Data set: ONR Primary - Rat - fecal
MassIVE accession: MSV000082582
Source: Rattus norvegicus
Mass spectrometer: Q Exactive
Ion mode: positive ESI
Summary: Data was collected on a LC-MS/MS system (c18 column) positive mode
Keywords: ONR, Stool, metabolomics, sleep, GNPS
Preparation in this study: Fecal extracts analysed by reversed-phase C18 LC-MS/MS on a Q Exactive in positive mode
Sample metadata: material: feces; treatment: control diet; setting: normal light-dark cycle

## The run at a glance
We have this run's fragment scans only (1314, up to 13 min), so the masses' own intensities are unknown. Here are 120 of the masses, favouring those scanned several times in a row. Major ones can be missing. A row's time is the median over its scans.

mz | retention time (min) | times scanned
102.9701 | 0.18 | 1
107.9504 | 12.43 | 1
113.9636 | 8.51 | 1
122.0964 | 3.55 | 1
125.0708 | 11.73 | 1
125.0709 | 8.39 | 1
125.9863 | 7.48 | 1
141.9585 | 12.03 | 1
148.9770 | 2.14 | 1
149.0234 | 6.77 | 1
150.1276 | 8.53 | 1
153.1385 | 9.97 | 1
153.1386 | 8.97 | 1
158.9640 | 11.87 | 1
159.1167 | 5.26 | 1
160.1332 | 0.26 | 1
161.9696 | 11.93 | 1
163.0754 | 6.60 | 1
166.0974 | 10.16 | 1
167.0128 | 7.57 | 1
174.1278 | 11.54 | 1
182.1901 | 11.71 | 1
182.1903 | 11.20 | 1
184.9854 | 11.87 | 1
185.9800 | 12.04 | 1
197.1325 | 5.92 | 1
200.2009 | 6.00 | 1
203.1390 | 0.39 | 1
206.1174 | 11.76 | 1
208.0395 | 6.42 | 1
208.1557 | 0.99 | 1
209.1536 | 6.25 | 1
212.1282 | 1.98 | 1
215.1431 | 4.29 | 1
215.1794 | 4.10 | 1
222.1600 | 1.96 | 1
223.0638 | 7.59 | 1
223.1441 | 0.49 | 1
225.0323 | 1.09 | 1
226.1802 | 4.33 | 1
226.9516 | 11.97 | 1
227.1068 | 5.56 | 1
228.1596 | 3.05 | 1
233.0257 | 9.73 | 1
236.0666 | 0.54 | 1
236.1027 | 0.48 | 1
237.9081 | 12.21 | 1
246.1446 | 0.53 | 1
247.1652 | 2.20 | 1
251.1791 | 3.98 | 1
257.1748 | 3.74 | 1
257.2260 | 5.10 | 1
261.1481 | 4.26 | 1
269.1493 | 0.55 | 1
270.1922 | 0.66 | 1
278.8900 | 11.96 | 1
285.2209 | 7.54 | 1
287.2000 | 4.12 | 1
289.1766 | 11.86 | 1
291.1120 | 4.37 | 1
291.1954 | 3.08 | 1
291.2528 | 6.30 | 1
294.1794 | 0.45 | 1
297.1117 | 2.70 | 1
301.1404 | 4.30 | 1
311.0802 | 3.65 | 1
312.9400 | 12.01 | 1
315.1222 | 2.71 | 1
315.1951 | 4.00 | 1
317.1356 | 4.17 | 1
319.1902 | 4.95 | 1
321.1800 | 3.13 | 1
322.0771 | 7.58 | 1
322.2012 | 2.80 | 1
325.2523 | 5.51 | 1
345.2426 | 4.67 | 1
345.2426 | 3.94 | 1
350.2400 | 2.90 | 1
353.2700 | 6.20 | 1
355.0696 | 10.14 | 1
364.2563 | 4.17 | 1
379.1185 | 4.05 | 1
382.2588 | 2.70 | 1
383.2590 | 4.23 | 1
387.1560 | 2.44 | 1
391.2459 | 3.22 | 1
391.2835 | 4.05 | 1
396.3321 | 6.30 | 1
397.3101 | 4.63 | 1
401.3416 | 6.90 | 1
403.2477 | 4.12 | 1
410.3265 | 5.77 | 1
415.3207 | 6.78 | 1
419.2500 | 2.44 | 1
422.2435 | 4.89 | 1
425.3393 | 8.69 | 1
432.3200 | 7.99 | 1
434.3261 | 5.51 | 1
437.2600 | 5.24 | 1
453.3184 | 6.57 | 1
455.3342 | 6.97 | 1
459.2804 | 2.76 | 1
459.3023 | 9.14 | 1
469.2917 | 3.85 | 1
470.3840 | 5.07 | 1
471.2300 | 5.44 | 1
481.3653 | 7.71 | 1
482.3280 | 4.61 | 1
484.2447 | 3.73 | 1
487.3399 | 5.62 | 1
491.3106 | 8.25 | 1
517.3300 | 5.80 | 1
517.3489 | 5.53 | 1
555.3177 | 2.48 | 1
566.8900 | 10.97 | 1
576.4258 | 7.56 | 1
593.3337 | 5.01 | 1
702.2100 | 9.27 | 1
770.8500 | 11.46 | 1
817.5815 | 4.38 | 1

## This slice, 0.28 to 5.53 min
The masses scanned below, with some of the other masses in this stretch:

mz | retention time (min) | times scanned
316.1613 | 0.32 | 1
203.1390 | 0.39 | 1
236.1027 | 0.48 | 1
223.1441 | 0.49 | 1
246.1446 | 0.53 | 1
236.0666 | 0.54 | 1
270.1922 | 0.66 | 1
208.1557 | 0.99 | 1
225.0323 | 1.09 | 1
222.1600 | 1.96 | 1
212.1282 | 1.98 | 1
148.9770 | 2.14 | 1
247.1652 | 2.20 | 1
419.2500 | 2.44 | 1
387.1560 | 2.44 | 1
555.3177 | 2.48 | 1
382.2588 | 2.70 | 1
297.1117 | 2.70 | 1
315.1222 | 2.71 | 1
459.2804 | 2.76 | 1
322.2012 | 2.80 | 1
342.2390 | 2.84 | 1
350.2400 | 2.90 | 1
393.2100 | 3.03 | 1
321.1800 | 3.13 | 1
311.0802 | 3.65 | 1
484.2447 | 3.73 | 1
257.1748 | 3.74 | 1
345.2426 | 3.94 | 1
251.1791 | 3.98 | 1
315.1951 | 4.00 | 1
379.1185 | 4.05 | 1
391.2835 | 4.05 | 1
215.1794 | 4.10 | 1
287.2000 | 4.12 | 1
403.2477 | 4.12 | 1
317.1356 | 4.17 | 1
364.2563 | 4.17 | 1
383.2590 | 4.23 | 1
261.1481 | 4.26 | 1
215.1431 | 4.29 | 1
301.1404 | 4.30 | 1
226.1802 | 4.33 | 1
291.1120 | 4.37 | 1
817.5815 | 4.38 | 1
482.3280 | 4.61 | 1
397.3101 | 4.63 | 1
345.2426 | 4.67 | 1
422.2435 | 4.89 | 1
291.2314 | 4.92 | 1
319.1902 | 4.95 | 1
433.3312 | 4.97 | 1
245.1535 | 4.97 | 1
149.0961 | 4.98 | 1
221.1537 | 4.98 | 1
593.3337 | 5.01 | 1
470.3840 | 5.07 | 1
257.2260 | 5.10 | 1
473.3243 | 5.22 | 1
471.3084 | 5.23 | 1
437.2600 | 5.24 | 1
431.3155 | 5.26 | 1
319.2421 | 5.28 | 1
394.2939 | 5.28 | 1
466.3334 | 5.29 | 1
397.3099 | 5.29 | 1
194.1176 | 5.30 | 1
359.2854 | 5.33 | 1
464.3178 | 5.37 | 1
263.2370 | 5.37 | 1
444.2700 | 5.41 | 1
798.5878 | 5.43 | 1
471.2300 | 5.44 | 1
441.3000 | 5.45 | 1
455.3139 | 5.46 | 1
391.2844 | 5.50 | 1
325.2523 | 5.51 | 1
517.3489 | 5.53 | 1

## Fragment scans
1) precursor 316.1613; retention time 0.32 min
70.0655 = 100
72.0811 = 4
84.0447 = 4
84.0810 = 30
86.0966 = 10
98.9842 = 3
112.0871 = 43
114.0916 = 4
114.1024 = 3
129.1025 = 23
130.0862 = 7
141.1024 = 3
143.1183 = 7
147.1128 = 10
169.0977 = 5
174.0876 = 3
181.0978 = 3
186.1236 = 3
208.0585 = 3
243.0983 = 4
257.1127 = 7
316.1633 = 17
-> Likely formula C12H21N5O5 ([M+H]+, ion C12H22N5O5+). Confidence 0.71.
Annotated peaks: 70.0655 = C4H8N+; 84.0447 = C4H6NO+; 84.0810 = C5H10N+; 86.0966 = C5H12N+; 112.0871 = C5H10N3+; 129.1025 = C6H13N2O+; 130.0862 = C6H12NO2+; 143.1183 = C7H15N2O+; 147.1128 = C6H15N2O2+; 169.0977 = C8H13N2O2+; 243.0983 = C10H15N2O5+; 257.1127 = C11H17N2O5+; 316.1633 = precursor

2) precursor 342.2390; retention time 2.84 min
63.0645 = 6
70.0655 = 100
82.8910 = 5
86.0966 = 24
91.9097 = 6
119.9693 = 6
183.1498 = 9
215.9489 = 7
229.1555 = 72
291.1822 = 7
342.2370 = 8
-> Tentatively diprotin A, CCC(C)C(N)C(=O)N1CCCC1C(=O)NC(C(=O)O)C(C)CC or a related isomer (C17H31N3O4, [M+H]+). Confidence 0.60. Class: Carboxylic acids and derivatives.
Annotated peaks: 70.0655 = C4H8N+; 86.0966 = C5H12N+; 183.1498 = C10H19N2O+; 229.1555 = C11H21N2O3+; 342.2370 = precursor

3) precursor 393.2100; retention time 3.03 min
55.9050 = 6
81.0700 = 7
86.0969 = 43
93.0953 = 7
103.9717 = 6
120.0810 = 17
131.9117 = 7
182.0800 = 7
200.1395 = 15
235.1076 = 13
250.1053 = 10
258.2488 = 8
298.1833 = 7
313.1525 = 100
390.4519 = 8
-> Low-mass fragments fit 120.0810 C8H10N+, 86.0969 C5H12N+, 81.0700 C6H9+. Possible markers: 120.0810 (phenylalanine immonium), 86.0969 (leucine or isoleucine immonium).

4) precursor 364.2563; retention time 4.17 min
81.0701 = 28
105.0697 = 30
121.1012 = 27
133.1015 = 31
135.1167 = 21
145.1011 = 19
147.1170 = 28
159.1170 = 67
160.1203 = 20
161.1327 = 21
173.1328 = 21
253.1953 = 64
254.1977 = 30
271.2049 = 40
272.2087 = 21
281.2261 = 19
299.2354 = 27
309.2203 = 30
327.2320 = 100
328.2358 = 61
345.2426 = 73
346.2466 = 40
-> Likely formula C22H34O4 ([M+H]+, ion C22H35O4+). What was isolated is the M+1 isotope of that ion. Confidence 0.79.

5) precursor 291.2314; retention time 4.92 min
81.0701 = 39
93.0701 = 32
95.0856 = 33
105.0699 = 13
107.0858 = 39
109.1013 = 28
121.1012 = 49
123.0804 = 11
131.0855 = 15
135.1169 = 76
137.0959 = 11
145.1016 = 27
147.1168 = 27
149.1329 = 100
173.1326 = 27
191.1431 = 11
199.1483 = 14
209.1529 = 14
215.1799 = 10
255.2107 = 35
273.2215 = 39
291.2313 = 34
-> Likely formula C19H30O2 ([M+H]+, ion C19H31O2+). Confidence 0.85.
Annotated peaks: 81.0701 = C6H9+; 93.0701 = C7H9+; 95.0856 = C7H11+; 105.0699 = C8H9+; 107.0858 = C8H11+; 109.1013 = C8H13+; 121.1012 = C9H13+; 123.0804 = C8H11O+; 131.0855 = C10H11+; 135.1169 = C10H15+; 137.0959 = C9H13O+; 145.1016 = C11H13+; 147.1168 = C11H15+; 149.1329 = C11H17+; 173.1326 = C13H17+; 191.1431 = C13H19O+; 215.1799 = C16H23+; 255.2107 = C19H27+; 273.2215 = C19H29O+; 291.2313 = precursor

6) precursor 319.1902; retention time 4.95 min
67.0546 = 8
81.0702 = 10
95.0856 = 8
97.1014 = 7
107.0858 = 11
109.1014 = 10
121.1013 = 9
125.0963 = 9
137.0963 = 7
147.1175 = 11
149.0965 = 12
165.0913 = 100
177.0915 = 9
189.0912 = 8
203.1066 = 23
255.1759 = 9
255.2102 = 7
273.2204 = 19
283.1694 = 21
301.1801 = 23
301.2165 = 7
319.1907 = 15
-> The ion is C19H27O4+. Confidence 1.00.
Annotated peaks: 67.0546 = C5H7+; 81.0702 = C6H9+; 95.0856 = C7H11+; 97.1014 = C7H13+; 107.0858 = C8H11+; 109.1014 = C8H13+; 121.1013 = C9H13+; 125.0963 = C8H13O+; 137.0963 = C9H13O+; 147.1175 = C11H15+; 149.0965 = C10H13O+; 165.0913 = C10H13O2+; 177.0915 = C11H13O2+; 189.0912 = C12H13O2+; 203.1066 = C13H15O2+; 283.1694 = C19H23O2+; 301.1801 = C19H25O3+; 319.1907 = precursor

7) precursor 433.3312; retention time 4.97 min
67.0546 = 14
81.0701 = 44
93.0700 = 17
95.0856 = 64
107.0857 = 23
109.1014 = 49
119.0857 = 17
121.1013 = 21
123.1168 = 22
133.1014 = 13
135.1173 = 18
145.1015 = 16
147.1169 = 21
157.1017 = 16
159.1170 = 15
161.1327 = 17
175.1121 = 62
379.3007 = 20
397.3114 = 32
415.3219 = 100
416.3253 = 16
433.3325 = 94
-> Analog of 7-Oxocholesterol (CC(C)CCCC(C)C1CCC2C3C(=O)C=C4CC(O)CCC4(C)C3CCC12C); mass difference +31.9898, +O2. Ion C27H45O4+, neutral C27H44O4. Most simply two more oxygens, position undetermined. The scaffold is a hypothesis.
Annotated peaks: 67.0546 = C5H7+; 81.0701 = C6H9+; 93.0700 = C7H9+; 95.0856 = C7H11+; 107.0857 = C8H11+; 109.1014 = C8H13+; 119.0857 = C9H11+; 121.1013 = C9H13+; 123.1168 = C9H15+; 133.1014 = C10H13+; 135.1173 = C10H15+; 145.1015 = C11H13+; 147.1169 = C11H15+; 157.1017 = C12H13+; 159.1170 = C12H15+; 175.1121 = C12H15O+; 397.3114 = C27H41O2+; 415.3219 = C27H43O3+; 433.3325 = precursor

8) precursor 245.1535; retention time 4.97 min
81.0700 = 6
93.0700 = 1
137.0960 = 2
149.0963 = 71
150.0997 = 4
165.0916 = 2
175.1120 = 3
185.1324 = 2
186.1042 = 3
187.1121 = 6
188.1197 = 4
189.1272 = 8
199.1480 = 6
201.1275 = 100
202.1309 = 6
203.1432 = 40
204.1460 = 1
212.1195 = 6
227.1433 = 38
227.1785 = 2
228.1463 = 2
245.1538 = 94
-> The ion is C16H21O2+. Confidence 1.00. Class: Benzopyrans.
Annotated peaks: 81.0700 = C6H9+; 149.0963 = C10H13O+; 187.1121 = C13H15O+; 189.1272 = C13H17O+; 199.1480 = C15H19+; 201.1275 = C14H17O+; 203.1432 = C14H19O+; 227.1433 = C16H19O+; 245.1538 = precursor

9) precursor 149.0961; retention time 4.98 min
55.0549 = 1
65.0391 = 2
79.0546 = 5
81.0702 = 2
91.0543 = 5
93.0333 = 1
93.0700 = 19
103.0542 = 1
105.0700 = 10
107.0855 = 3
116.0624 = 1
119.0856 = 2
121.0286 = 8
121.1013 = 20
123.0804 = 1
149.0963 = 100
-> The ion is C10H13O+. Confidence 1.00.
Annotated peaks: 65.0391 = C5H5+; 79.0546 = C6H7+; 81.0702 = C6H9+; 91.0543 = C7H7+; 93.0700 = C7H9+; 105.0700 = C8H9+; 107.0855 = C8H11+; 119.0856 = C9H11+; 121.1013 = C9H13+; 123.0804 = C8H11O+; 149.0963 = precursor

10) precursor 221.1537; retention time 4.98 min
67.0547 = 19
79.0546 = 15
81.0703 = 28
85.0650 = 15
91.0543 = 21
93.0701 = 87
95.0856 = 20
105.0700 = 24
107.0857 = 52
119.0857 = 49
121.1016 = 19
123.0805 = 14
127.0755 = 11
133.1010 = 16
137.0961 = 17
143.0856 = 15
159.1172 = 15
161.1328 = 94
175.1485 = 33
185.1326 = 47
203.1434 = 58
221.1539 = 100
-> Level 3: related to the [M+H-H2O]+ ion of Walleminone, C=C1CC(O)C(O)C(C)C(=O)CC2C1CC2(C)C, with -CH2 (-14.0157 Da). Ion formula C14H21O2+. The formula is firmer than the structure.
Annotated peaks: 67.0547 = C5H7+; 79.0546 = C6H7+; 81.0703 = C6H9+; 91.0543 = C7H7+; 93.0701 = C7H9+; 95.0856 = C7H11+; 105.0700 = C8H9+; 107.0857 = C8H11+; 119.0857 = C9H11+; 121.1016 = C9H13+; 123.0805 = C8H11O+; 127.0755 = C7H11O2+; 133.1010 = C10H13+; 137.0961 = C9H13O+; 143.0856 = C11H11+; 159.1172 = C12H15+; 161.1328 = C12H17+; 175.1485 = C13H19+; 185.1326 = C14H17+; 203.1434 = C14H19O+; 221.1539 = precursor

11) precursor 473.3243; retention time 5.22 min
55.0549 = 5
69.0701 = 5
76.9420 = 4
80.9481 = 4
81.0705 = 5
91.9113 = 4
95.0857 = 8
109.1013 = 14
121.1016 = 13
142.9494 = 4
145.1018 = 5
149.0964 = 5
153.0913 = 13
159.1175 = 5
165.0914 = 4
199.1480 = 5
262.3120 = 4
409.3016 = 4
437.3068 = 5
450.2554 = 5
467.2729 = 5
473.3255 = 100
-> Ion formula probably C29H45O5+. A better scan would help confirm this. Confidence 0.88.
Annotated peaks: 55.0549 = C4H7+; 69.0701 = C5H9+; 81.0705 = C6H9+; 95.0857 = C7H11+; 109.1013 = C8H13+; 121.1016 = C9H13+; 145.1018 = C11H13+; 149.0964 = C10H13O+; 153.0913 = C9H13O2+; 159.1175 = C12H15+; 165.0914 = C10H13O2+; 199.1480 = C15H19+; 437.3068 = C29H41O3+; 473.3255 = precursor

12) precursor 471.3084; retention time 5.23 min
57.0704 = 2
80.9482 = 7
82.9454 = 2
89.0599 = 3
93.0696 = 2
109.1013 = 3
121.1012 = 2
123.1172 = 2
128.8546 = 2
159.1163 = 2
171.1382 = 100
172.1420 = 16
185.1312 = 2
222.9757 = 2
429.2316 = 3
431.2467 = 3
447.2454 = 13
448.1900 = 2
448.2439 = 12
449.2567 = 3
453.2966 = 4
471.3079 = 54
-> Likely formula C27H44O5 ([M+Na]+, ion C27H44NaO5+). A better scan would help confirm this. Confidence 0.85.
Annotated peaks: 171.1382 = C10H19O2+; 471.3079 = precursor

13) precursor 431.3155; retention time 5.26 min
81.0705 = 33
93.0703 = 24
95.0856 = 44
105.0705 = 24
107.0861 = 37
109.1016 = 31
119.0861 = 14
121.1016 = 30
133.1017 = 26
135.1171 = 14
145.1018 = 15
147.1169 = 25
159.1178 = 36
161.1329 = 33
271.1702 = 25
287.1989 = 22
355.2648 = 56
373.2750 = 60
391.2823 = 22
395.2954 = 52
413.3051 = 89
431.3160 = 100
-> Tentatively CC(CCC(=O)OCCCO)C1CCC2C3C(O)C(O)C4CC(O)CCC4(C)C3CCC12C or a related isomer (C27H46O6, [M+H-2H2O]+). Confidence 0.56. Class: Steroids and steroid derivatives.
Possible structures for C27H46O6 [M+H-2H2O]+ (probability): CC(CCC(=O)OCCCO)C1CCC2C3C(O)C(O)C4CC(O)CCC4(C)C3CCC12C 0.13; not listed 0.87
Annotated peaks: 81.0705 = C6H9+; 93.0703 = C7H9+; 95.0856 = C7H11+; 105.0705 = C8H9+; 107.0861 = C8H11+; 109.1016 = C8H13+; 119.0861 = C9H11+; 121.1016 = C9H13+; 133.1017 = C10H13+; 135.1171 = C10H15+; 145.1018 = C11H13+; 147.1169 = C11H15+; 159.1178 = C12H15+; 161.1329 = C12H17+; 271.1702 = C18H23O2+; 355.2648 = C24H35O2+; 373.2750 = C24H37O3+; 395.2954 = C27H39O2+; 413.3051 = C27H41O3+; 431.3160 = precursor

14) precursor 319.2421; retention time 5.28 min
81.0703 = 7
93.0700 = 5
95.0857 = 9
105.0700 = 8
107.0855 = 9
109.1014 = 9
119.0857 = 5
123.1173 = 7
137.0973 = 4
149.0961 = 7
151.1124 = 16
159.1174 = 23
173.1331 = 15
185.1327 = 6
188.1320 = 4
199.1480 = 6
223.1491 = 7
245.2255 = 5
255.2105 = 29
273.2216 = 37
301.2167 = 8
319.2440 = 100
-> Ion formula probably C24H31+. A better scan would help confirm this. Confidence 0.86.
Annotated peaks: 81.0703 = C6H9+; 93.0700 = C7H9+; 95.0857 = C7H11+; 105.0700 = C8H9+; 107.0855 = C8H11+; 109.1014 = C8H13+; 119.0857 = C9H11+; 123.1173 = C9H15+; 159.1174 = C12H15+; 173.1331 = C13H17+; 185.1327 = C14H17+; 199.1480 = C15H19+; 223.1491 = C17H19+; 255.2105 = C19H27+; 319.2440 = precursor

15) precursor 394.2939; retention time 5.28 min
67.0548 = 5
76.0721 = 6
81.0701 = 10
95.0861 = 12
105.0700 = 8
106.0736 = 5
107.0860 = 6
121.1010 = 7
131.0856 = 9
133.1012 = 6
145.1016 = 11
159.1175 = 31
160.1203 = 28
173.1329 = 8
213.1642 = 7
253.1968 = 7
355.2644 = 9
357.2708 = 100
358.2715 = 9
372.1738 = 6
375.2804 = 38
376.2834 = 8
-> Low-mass fragments fit 173.1329 C13H17+, 159.1175 C12H15+, 145.1016 C11H13+, 133.1012 C10H13+, 131.0856 C10H11+, 121.1010 C9H13+, 107.0860 C8H11+, 105.0700 C8H9+, 95.0861 C7H11+, 81.0701 C6H9+, 67.0548 C5H7+.

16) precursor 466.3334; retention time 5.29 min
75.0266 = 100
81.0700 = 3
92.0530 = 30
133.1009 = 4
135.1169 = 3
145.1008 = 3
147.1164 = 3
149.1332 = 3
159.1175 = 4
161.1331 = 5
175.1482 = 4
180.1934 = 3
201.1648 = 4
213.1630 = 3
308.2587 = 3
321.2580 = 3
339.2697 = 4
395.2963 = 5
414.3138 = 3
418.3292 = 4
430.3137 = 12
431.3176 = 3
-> Tentatively CSCCNC(=O)CCC(C)C1CCC2C3C(O)CC4CC(O)CCC4(C)C3CCC12C or a related isomer (C27H47NO3S, [M+H]+). Confidence 0.51. Class: Steroids and steroid derivatives.
Possible structures for C27H47NO3S [M+H]+ (probability): CSCCNC(=O)CCC(C)C1CCC2C3C(O)CC4CC(O)CCC4(C)C3CCC12C 0.19; CSCCNC(=O)CCC(C)C1CCC2C3CCC4CC(O)CCC4(C)C3CC(O)C12C 0.08; CSCCNC(=O)CCC(C)C1CCC2C3CC(O)C4CC(O)CCC4(C)C3CCC12C (in silico) 0.05; not listed 0.68
Annotated peaks: 75.0266 = C3H7S+; 92.0530 = C3H10NS+; 161.1331 = C12H17+; 201.1648 = C15H21+; 430.3137 = C27H44NOS+

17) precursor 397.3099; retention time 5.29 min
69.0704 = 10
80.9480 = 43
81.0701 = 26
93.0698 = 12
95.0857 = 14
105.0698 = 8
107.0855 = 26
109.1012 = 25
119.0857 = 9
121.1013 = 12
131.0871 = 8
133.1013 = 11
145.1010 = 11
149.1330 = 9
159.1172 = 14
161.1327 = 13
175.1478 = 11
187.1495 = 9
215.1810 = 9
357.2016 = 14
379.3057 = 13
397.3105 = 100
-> The ion is C27H41O2+. Confidence 1.00. Class: Steroids and steroid derivatives.
Annotated peaks: 69.0704 = C5H9+; 81.0701 = C6H9+; 93.0698 = C7H9+; 95.0857 = C7H11+; 105.0698 = C8H9+; 107.0855 = C8H11+; 109.1012 = C8H13+; 119.0857 = C9H11+; 121.1013 = C9H13+; 133.1013 = C10H13+; 145.1010 = C11H13+; 149.1330 = C11H17+; 159.1172 = C12H15+; 161.1327 = C12H17+; 175.1478 = C13H19+; 397.3105 = precursor

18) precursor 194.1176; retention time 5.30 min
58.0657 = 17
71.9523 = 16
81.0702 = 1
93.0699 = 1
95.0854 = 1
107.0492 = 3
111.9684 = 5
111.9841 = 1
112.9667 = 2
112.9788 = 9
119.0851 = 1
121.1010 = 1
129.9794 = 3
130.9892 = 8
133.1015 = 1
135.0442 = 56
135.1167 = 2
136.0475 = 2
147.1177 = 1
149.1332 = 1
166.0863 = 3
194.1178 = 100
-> Likely formula C11H16NO2 ([M]+, ion C11H16NO2+). Confidence 0.81.
Possible structures for C11H16NO2 [M]+ (probability): (4-carboxyphenyl)methyl-trimethylazanium, C[N+](C)(C)Cc1ccc(C(=O)O)cc1 0.48; (3-carboxyphenyl)methyl-trimethylazanium, C[N+](C)(C)Cc1cccc(C(=O)O)c1 0.03; not listed 0.49
Annotated peaks: 58.0657 = C3H8N+; 107.0492 = C7H7O+; 135.0442 = C8H7O2+; 166.0863 = C9H12NO2+; 194.1178 = precursor

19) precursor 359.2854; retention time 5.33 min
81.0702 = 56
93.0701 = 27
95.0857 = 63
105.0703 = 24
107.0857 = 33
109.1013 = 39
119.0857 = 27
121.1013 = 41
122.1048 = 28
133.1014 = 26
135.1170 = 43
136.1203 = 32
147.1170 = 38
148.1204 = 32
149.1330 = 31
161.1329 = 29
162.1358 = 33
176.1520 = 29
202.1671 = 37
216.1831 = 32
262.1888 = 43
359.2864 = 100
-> Low-mass fragments fit 149.1330 C11H17+, 147.1170 C11H15+, 135.1170 C10H15+, 133.1014 C10H13+, 121.1013 C9H13+, 119.0857 C9H11+, 109.1013 C8H13+, 107.0857 C8H11+, 105.0703 C8H9+, 95.0857 C7H11+, 93.0701 C7H9+, 81.0702 C6H9+.

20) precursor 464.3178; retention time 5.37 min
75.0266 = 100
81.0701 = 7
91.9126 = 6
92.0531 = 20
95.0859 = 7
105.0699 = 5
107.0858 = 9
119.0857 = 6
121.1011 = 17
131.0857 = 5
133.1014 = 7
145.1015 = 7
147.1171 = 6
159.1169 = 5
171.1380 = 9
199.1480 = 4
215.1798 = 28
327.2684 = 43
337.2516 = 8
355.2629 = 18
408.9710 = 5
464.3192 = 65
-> Ion formula probably C27H46NO3S+. Confidence 0.72.
Possible structures for C27H45NO3S [M+H]+ (probability): CSCCNC(=O)CCC(C)C1CCC2C3CCC4CC(O)CCC4(C)C3CC(=O)C12C (in silico) 0.12; not listed 0.88
Annotated peaks: 75.0266 = C3H7S+; 81.0701 = C6H9+; 92.0531 = C3H10NS+; 95.0859 = C7H11+; 105.0699 = C8H9+; 107.0858 = C8H11+; 119.0857 = C9H11+; 121.1011 = C9H13+; 131.0857 = C10H11+; 133.1014 = C10H13+; 145.1015 = C11H13+; 147.1171 = C11H15+; 159.1169 = C12H15+; 171.1380 = C10H19O2+; 199.1480 = C15H19+; 215.1798 = C16H23+; 327.2684 = C23H35O+; 355.2629 = C24H35O2+; 464.3192 = precursor

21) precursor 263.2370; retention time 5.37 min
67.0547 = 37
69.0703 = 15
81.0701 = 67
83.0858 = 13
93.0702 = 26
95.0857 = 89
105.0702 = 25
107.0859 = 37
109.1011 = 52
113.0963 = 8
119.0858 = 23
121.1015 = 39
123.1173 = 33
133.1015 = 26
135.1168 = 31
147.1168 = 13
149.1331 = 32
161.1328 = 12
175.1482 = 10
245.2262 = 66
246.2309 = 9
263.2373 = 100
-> The ion is C18H31O+. Confidence 1.00.
Annotated peaks: 67.0547 = C5H7+; 69.0703 = C5H9+; 81.0701 = C6H9+; 83.0858 = C6H11+; 93.0702 = C7H9+; 95.0857 = C7H11+; 105.0702 = C8H9+; 107.0859 = C8H11+; 109.1011 = C8H13+; 113.0963 = C7H13O+; 119.0858 = C9H11+; 121.1015 = C9H13+; 123.1173 = C9H15+; 133.1015 = C10H13+; 135.1168 = C10H15+; 147.1168 = C11H15+; 149.1331 = C11H17+; 161.1328 = C12H17+; 175.1482 = C13H19+; 245.2262 = C18H29+; 263.2373 = precursor

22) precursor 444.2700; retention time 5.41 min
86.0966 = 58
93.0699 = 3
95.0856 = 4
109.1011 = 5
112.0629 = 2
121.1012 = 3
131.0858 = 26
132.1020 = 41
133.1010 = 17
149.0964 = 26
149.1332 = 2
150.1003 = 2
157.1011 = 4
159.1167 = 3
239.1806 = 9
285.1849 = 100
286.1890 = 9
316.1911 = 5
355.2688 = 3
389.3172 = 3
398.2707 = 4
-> Tentative formulas, best first: C21H38N3O7+ 0.55. Top candidate: [M+H]+ of C21H37N3O7. Under C21H38N3O7+: fragments: 316.1911 C19H26NO3+, 285.1849 C19H25O2+, 239.1806 C18H23+, 157.1011 C12H13+, 149.0964 C10H13O+, 133.1010 C10H13+, 132.1020 C6H14NO2+, 131.0858 C10H11+, 109.1011 C8H13+, 95.0856 C7H11+, 86.0966 C5H12N+.

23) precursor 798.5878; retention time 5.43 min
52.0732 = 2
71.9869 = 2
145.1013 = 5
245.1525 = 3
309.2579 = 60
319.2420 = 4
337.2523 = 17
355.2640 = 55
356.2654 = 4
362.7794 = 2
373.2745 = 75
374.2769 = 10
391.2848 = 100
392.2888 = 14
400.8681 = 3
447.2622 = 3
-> [2M+NH4]+ of C24H38O4; probably 12-Ketolithocholic acid, CC(CCC(=O)O)C1CCC2C3CCC4CC(O)CCC4(C)C3CC(=O)C12C or a near isomer. Confidence 0.76. Class: Steroids and steroid derivatives. Another ion of the same compound would help confirm this.
Annotated peaks: 145.1013 = C11H13+; 309.2579 = C23H33+; 337.2523 = C24H33O+; 355.2640 = C24H35O2+; 373.2745 = C24H37O3+; 391.2848 = C24H39O4+

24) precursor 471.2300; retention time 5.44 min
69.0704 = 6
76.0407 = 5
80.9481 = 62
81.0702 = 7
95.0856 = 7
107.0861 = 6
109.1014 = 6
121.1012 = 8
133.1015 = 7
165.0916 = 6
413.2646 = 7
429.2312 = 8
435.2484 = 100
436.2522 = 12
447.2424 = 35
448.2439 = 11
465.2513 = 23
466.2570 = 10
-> Low-mass fragments fit 165.0916 C10H13O2+, 133.1015 C10H13+, 121.1012 C9H13+, 109.1014 C8H13+, 107.0861 C8H11+, 95.0856 C7H11+, 81.0702 C6H9+, 69.0704 C5H9+.

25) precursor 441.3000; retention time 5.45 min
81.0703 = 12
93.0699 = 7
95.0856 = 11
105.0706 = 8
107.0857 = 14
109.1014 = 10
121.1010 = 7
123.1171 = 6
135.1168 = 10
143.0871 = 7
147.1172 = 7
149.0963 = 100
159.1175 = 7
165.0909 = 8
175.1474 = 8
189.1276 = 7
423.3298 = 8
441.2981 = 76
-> The ion is C26H42NaO4+. Confidence 0.97.
Annotated peaks: 81.0703 = C6H9+; 93.0699 = C7H9+; 95.0856 = C7H11+; 105.0706 = C8H9+; 107.0857 = C8H11+; 109.1014 = C8H13+; 121.1010 = C9H13+; 123.1171 = C9H15+; 135.1168 = C10H15+; 147.1172 = C11H15+; 149.0963 = C10H13O+; 159.1175 = C12H15+; 165.0909 = C10H13O2+; 175.1474 = C13H19+; 189.1276 = C13H17O+; 441.2981 = precursor

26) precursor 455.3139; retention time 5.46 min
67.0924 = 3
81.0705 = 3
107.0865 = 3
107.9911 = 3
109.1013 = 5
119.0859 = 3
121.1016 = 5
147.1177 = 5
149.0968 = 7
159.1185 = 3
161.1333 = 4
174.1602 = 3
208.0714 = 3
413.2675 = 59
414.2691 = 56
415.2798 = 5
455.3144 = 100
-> Ion formula probably C27H44NaO4+. A better scan would help confirm this. Confidence 0.87.
Possible structures for C27H44O4 [M+Na]+ (probability): Calcitetrol, C=C1C(=CC=C2CCCC3(C)C2CCC3C(C)CCC(O)C(C)(C)O)CC(O)CC1O 0.21; not listed 0.79
Annotated peaks: 81.0705 = C6H9+; 107.0865 = C8H11+; 109.1013 = C8H13+; 119.0859 = C9H11+; 121.1016 = C9H13+; 147.1177 = C11H15+; 149.0968 = C10H13O+; 161.1333 = C12H17+; 413.2675 = C24H38NaO4+; 455.3144 = precursor

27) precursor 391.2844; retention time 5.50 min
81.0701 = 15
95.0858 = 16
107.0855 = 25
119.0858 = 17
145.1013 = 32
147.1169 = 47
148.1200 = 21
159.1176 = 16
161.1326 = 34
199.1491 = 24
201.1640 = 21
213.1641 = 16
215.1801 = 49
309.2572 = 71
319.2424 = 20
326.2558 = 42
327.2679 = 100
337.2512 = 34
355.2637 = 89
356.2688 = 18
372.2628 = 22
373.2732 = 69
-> Comes out with scan 23, and the two masses fit one molecule, C24H38O4, as [2M+NH4]+ there and [M+H]+ here. [M+H]+ of 12-Ketolithocholic acid (C24H38O4); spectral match. CC(CCC(=O)O)C1CCC2C3CCC4CC(O)CCC4(C)C3CC(=O)C12C. Compound class: Lipids and lipid-like molecules / Steroids and steroid derivatives.
Annotated peaks: 95.0858 = C7H11+; 107.0855 = C8H11+; 119.0858 = C9H11+; 145.1013 = C11H13+; 147.1169 = C11H15+; 159.1176 = C12H15+; 161.1326 = C12H17+; 199.1491 = C15H19+; 201.1640 = C15H21+; 213.1641 = C16H21+; 215.1801 = C16H23+; 309.2572 = C23H33+; 319.2424 = C24H31+; 327.2679 = C23H35O+; 355.2637 = C24H35O2+; 373.2732 = C24H37O3+

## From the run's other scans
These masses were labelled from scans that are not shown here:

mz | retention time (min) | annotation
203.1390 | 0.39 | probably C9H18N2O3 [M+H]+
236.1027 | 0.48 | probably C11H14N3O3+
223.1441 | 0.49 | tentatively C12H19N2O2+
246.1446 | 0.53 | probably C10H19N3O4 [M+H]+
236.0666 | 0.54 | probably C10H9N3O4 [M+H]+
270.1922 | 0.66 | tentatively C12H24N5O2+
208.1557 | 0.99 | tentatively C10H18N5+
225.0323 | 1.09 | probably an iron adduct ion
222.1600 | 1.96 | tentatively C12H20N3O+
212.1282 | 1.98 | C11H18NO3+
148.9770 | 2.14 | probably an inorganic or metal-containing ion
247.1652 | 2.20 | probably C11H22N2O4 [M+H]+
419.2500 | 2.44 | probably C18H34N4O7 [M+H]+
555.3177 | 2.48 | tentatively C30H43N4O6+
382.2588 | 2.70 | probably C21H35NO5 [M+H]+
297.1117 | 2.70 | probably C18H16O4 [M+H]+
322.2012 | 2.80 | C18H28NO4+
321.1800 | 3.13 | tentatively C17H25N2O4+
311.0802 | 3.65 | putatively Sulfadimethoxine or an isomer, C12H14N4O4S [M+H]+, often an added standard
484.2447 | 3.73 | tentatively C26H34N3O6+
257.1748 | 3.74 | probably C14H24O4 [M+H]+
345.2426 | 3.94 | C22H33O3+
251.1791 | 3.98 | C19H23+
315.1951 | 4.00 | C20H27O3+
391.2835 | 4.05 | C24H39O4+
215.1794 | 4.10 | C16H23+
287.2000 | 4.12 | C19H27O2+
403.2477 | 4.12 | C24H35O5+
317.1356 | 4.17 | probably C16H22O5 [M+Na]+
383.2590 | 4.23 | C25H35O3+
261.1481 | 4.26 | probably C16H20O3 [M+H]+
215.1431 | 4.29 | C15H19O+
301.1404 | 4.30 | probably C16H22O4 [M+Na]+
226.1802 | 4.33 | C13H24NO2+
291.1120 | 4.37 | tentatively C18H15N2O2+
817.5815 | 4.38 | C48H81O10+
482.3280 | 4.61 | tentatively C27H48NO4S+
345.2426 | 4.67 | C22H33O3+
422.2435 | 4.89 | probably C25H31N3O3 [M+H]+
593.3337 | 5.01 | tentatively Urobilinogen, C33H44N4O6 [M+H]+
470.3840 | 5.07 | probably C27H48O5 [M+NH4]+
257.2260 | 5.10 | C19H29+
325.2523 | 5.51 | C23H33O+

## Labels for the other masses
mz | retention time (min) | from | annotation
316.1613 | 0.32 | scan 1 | probably C12H21N5O5 [M+H]+
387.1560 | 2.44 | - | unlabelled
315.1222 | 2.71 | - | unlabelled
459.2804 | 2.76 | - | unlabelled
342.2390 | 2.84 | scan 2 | tentatively diprotin A or an isomer, C17H31N3O4 [M+H]+
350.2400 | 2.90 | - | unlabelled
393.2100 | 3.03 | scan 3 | unlabelled
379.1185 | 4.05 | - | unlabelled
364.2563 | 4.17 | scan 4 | perhaps an isotope peak of C22H35O4+
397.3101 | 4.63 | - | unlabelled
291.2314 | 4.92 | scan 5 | probably C19H30O2 [M+H]+
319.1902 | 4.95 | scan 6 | C19H27O4+
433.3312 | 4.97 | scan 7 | C27H45O4+
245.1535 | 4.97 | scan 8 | C16H21O2+
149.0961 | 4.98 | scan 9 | C10H13O+
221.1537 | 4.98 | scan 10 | C14H21O2+
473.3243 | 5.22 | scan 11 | tentatively C29H45O5+
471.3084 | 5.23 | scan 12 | probably C27H44O5 [M+Na]+
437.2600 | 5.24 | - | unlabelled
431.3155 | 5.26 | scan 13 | tentatively CC(CCC(=O)OCCCO)C1CCC2C3C(O)C(O)C4CC(O)CCC4(C)C3CCC12C or an isomer, C27H46O6 [M+H-2H2O]+
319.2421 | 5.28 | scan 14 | tentatively C24H31+
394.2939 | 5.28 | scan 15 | unlabelled
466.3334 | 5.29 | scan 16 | tentatively CSCCNC(=O)CCC(C)C1CCC2C3C(O)CC4CC(O)CCC4(C)C3CCC12C or an isomer, C27H47NO3S [M+H]+
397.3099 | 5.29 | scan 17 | C27H41O2+
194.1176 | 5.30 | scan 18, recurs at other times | probably C11H16NO2 [M]+ (perhaps background, or a peak's tail)
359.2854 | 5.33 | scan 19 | unlabelled
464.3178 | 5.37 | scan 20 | tentatively C27H46NO3S+
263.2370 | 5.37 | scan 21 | C18H31O+
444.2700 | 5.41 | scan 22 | unlabelled
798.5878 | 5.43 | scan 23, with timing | probably [2M+NH4]+ of the molecule that gives 391.2844 (putatively 12-Ketolithocholic acid)
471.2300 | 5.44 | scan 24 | unlabelled
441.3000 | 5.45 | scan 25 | C26H42NaO4+
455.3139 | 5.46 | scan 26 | tentatively C27H44NaO4+
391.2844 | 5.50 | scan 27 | putatively 12-Ketolithocholic acid, C24H38O4 [M+H]+
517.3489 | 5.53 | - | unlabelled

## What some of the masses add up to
- At 5.50 min, 2 masses probably come from one molecule, putatively 12-Ketolithocholic acid (C24H38O4): 391.2844 [M+H]+ and 798.5878 [2M+NH4]+.